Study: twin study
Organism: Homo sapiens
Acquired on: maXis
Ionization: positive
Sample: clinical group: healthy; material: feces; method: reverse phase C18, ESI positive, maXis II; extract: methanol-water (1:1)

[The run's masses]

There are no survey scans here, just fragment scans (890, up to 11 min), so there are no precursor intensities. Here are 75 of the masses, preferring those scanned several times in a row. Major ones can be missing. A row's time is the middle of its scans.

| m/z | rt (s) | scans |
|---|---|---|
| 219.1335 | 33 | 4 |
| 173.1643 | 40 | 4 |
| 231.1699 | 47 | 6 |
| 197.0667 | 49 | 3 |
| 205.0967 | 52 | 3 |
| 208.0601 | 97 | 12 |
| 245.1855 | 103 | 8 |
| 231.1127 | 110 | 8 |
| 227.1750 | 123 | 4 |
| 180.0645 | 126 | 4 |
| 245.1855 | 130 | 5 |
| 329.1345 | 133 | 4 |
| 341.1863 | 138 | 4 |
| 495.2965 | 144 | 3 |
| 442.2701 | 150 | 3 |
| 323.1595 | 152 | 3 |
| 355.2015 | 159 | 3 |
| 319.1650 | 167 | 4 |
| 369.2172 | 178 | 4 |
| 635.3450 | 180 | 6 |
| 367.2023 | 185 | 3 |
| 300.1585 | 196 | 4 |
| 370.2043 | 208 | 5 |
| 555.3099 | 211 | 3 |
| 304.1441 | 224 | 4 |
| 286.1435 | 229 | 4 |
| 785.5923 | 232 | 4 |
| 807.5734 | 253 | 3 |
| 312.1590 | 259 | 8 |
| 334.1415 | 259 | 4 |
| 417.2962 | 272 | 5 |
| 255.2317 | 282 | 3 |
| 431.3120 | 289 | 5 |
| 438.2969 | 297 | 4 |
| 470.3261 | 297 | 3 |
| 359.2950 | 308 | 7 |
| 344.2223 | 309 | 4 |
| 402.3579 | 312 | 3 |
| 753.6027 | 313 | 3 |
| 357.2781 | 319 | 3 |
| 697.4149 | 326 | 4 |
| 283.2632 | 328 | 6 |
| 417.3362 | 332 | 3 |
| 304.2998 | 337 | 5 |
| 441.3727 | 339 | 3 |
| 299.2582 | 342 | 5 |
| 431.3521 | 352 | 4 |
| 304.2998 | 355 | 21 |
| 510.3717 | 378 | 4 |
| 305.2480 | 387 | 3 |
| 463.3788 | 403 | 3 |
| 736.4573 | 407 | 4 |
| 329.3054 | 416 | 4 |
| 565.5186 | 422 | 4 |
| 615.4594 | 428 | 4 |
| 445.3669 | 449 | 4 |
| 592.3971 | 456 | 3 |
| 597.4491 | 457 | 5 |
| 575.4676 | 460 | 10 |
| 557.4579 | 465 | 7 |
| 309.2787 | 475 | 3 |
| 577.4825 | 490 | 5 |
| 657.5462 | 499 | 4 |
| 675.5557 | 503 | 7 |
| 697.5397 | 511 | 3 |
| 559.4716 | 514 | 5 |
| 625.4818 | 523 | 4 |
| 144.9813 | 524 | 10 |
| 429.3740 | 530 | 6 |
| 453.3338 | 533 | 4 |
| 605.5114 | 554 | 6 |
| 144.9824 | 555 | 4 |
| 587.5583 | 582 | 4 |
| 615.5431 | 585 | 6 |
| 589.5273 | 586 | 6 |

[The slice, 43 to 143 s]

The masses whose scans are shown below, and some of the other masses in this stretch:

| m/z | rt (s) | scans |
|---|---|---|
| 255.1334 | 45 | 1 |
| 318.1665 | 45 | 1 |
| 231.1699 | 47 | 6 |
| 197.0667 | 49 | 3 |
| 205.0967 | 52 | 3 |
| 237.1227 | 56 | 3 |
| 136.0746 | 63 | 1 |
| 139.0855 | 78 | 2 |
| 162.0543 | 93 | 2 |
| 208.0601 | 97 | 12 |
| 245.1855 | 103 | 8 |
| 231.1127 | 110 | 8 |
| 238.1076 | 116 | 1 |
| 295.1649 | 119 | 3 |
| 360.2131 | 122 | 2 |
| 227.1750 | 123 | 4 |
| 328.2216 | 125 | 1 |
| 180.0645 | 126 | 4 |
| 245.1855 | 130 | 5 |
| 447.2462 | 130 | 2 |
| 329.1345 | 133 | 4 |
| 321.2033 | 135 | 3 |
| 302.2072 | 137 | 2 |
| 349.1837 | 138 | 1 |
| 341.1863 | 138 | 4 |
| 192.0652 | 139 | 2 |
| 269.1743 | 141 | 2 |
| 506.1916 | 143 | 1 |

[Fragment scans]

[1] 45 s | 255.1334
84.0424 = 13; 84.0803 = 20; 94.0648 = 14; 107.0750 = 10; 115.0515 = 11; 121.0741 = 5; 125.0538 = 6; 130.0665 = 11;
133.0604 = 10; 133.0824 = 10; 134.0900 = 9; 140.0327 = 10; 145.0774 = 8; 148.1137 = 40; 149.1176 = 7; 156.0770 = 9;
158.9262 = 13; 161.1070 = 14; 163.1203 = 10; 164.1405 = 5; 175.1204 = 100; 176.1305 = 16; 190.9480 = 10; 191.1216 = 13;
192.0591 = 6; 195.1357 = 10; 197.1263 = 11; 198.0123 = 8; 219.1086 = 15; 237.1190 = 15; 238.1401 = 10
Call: [M+H]+ of C12H18N2O4; best candidate, uncertain: pyrraline, NC(CCCCn1c(C=O)ccc1CO)C(=O)O. (p = 0.67). Likely class: Carboxylic acids and derivatives.
Structure candidates for C12H18N2O4 [M+H]+, most likely first:
- pyrraline, NC(CCCCn1c(C=O)ccc1CO)C(=O)O (67%)
- not listed (33%)
Peak formulas, by exact mass:
- 84.0803: C5H10N+ (loss of C7H9NO4)
- 94.0648: C6H8N+ (loss of C6H11NO4)
- 133.0604: C4H9N2O3+ (loss of C8H10O)
- 140.0327: C6H6NO3+ (loss of C6H13NO)
- 161.1070: C10H13N2+ (loss of C2H6O4)
- 176.1305: C11H16N2+•

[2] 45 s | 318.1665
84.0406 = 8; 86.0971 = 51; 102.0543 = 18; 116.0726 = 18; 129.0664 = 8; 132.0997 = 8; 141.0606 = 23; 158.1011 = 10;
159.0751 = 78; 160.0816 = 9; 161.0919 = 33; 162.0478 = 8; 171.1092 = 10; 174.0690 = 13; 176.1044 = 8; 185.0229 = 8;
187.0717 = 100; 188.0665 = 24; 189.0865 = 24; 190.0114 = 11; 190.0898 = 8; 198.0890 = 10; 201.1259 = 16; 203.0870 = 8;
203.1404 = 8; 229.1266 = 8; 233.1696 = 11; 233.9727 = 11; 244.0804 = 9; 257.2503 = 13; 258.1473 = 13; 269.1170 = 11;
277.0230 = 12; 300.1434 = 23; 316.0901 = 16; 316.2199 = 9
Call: Best ion formula, uncertain: C13H24N3O6+. A better scan would help confirm this.

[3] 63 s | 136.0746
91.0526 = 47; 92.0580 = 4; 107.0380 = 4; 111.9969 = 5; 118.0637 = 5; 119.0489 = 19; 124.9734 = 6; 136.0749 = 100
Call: Losses from the precursor: NH3 to 119.0489, H2O to 118.0637, CH3NO to 91.0526.

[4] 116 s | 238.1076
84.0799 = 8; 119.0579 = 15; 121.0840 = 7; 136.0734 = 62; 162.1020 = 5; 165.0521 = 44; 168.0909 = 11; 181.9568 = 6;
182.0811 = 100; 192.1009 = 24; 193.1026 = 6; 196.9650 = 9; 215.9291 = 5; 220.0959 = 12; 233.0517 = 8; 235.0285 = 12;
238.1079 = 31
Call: [M+H]+ of C12H15NO4; a weak lead is 3-(4-hydroxyphenyl)-2-(propanoylamino)propanoic acid, CCC(=O)NC(Cc1ccc(O)cc1)C(=O)O or something close to it. A better scan would help confirm this. (p = 0.50).
Structure candidates for C12H15NO4 [M+H]+, most likely first:
- 3-(4-hydroxyphenyl)-2-(propanoylamino)propanoic acid, CCC(=O)NC(Cc1ccc(O)cc1)C(=O)O (20%)
- not listed (80%)
Peak formulas, by exact mass:
- 84.0799: C5H10N+ (loss of C7H6O4)
- 182.0811: C9H12NO3+ (loss of C3H4O)
- 192.1009: C11H14NO2+ (loss of CH2O2)
- 220.0959: C12H14NO3+ (loss of H2O)
- 238.1079: precursor

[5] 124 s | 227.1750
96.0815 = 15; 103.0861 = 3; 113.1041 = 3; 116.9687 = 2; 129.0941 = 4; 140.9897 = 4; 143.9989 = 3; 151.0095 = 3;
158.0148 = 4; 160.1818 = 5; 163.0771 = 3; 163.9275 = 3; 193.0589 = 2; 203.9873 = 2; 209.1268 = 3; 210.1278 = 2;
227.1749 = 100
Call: Best ion formula, uncertain: C12H23N2O2+. A better scan would help confirm this.

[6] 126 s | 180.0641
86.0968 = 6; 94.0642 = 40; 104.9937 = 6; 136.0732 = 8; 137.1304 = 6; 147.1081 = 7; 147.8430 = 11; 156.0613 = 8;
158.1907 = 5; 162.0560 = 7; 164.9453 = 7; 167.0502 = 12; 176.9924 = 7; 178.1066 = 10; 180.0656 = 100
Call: Losses from the precursor: CO2 to 136.0732, C3H2O3 to 94.0642. Small ions: 94.0642 C6H8N+.

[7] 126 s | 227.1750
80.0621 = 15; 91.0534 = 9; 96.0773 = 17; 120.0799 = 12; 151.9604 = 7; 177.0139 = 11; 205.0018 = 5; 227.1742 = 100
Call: Best ion formula, uncertain: C12H23N2O2+.

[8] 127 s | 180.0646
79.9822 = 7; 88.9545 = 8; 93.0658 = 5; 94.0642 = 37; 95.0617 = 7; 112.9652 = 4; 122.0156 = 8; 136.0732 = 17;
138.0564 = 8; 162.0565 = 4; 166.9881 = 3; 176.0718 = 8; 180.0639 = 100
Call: The ion is C9H10NO3+. A better scan would help confirm this.

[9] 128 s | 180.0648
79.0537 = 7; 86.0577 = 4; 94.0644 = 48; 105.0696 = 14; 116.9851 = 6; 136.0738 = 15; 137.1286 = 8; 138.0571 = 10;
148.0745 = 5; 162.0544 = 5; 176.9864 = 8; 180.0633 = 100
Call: [M+H]+ of C9H9NO3; best candidate, uncertain: 4-Acetamidobenzoic acid, CC(=O)Nc1ccc(C(=O)O)cc1. (p = 0.64). Likely class: Benzene and substituted derivatives.
Structure candidates for C9H9NO3 [M+H]+, most likely first:
- 4-Acetamidobenzoic acid, CC(=O)Nc1ccc(C(=O)O)cc1 (64%)
- 3-acetamidobenzoic acid, CC(=O)Nc1cccc(C(=O)O)c1 (5%)
- (4-acetylphenyl)carbamic acid, CC(=O)c1ccc(NC(=O)O)cc1 (3%)
- not listed (28%)
Peak formulas, by exact mass:
- 79.0537: C6H7+ (loss of C3H3NO3)
- 94.0644: C6H8N+ (loss of C3H2O3)
- 105.0696: C8H9+ (loss of CHNO3)
- 162.0544: C9H8NO2+ (loss of H2O)
- 180.0633: precursor

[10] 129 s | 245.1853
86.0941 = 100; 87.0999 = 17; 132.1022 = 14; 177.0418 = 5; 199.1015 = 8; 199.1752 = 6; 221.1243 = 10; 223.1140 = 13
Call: The ion is C12H25N2O3+. A better scan would help confirm this. Much of the strong signal is not assigned to this ion.

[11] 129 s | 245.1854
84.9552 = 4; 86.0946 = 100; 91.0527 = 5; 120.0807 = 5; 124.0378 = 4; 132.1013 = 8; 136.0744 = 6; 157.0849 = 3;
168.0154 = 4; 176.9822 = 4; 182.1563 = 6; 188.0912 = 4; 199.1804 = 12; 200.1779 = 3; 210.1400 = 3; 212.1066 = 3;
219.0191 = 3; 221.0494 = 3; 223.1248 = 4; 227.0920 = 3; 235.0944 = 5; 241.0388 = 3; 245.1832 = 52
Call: Losses from the precursor: CH2O2 to 199.1804.

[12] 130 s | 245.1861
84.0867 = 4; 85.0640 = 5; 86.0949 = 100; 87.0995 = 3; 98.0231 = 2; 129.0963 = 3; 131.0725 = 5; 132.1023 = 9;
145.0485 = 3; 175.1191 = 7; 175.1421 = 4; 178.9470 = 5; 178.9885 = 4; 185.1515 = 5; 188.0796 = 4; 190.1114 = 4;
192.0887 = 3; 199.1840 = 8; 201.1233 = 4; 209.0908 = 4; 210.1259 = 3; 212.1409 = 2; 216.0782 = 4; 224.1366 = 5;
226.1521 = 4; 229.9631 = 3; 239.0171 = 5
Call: C12H25N2O3+; most likely C12H24N2O3 as [M+H]+. No structure assigned. Much of the strong signal is not assigned to this ion.

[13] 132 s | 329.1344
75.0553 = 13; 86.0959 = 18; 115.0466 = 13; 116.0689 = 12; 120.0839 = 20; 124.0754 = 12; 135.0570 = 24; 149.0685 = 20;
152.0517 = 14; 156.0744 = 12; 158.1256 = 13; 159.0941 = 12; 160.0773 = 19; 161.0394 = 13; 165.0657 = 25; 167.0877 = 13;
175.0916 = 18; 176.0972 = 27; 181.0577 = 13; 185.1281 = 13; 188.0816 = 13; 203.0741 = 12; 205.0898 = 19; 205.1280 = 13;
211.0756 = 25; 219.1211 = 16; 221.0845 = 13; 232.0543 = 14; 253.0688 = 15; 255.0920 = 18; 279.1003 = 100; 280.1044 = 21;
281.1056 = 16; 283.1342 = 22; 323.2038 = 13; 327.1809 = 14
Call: The ion is C14H21N2O7+. A better scan would help confirm this.

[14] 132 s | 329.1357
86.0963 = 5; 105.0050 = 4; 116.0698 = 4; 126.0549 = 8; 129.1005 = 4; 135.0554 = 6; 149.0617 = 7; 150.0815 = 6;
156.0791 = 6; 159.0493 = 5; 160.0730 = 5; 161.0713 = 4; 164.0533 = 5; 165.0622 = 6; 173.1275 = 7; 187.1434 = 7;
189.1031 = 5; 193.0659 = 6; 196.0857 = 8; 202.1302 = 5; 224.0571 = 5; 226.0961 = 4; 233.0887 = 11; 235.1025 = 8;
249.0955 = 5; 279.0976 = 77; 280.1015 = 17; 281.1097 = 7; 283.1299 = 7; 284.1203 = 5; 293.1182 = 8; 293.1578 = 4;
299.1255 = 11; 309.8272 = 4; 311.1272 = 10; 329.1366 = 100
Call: Best ion formula, uncertain: C17H22NaO5+. (p = 0.55).
Peak formulas, by exact mass:
- 196.0857: C12H13NaO+•
- 283.1299: C16H20NaO3+ (loss of CH2O2)
- 299.1255: C16H20NaO4+ (loss of CH2O)
- 329.1366: precursor

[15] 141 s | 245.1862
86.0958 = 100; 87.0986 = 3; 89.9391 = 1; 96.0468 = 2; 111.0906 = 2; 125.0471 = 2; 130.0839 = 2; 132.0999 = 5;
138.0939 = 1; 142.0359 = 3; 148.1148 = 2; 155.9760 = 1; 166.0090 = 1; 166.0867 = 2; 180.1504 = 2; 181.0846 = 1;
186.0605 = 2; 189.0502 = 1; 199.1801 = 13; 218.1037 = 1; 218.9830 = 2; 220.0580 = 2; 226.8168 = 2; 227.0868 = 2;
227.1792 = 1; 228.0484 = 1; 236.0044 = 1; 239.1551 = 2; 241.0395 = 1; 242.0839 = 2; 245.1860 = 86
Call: C12H25N2O3+; most likely C12H24N2O3 as [M+H]+. No structure assigned. (p = 0.86). Likely class: Carboxylic acids and derivatives. A better scan would help confirm this.
Structure candidates for C12H24N2O3 [M+H]+, most likely first:
- Leucylleucine, CC(C)CC(N)C(=O)NC(CC(C)C)C(=O)O (13%)
- H-Leu-Ile-OH, CCC(C)C(NC(=O)C(N)CC(C)C)C(=O)O (6%)
- H-Ile-Leu-OH, CCC(C)C(N)C(=O)NC(CC(C)C)C(=O)O (3%)
- not listed (78%)
Peak formulas, by exact mass:
- 86.0958: C5H12N+ (loss of C7H13NO3)
- 199.1801: C11H23N2O+ (loss of CH2O2)
- 245.1860: precursor

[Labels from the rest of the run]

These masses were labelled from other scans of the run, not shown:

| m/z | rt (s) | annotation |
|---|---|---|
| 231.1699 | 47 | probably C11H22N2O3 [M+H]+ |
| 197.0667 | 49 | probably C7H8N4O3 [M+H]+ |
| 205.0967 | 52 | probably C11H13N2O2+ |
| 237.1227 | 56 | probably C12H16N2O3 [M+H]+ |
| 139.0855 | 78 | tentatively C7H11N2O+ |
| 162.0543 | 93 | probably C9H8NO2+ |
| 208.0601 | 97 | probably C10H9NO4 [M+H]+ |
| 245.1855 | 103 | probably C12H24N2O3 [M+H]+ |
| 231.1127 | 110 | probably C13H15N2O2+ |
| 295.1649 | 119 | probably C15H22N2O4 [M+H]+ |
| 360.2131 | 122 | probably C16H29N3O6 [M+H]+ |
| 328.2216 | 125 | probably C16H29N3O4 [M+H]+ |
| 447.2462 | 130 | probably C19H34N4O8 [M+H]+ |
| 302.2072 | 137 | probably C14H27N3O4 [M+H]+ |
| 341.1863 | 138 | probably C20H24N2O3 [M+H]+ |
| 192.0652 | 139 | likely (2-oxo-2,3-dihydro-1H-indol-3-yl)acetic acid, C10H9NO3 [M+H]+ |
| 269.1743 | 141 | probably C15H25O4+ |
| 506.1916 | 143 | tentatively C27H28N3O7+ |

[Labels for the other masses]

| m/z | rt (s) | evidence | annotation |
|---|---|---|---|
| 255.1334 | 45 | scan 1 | tentatively pyrraline, C12H18N2O4 [M+H]+ |
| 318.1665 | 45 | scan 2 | tentatively C13H24N3O6+ |
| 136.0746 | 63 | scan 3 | unassigned |
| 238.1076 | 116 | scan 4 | tentatively 3-(4-hydroxyphenyl)-2-(propanoylamino)propanoic acid or an isomer, C12H15NO4 [M+H]+ |
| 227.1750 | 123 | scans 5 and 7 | tentatively C12H23N2O2+ |
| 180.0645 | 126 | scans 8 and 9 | tentatively 4-Acetamidobenzoic acid, C9H9NO3 [M+H]+ |
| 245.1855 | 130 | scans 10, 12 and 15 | probably C12H24N2O3 [M+H]+ (the spectrum may be mixed) |
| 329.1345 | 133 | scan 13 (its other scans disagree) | probably C14H21N2O7+ |
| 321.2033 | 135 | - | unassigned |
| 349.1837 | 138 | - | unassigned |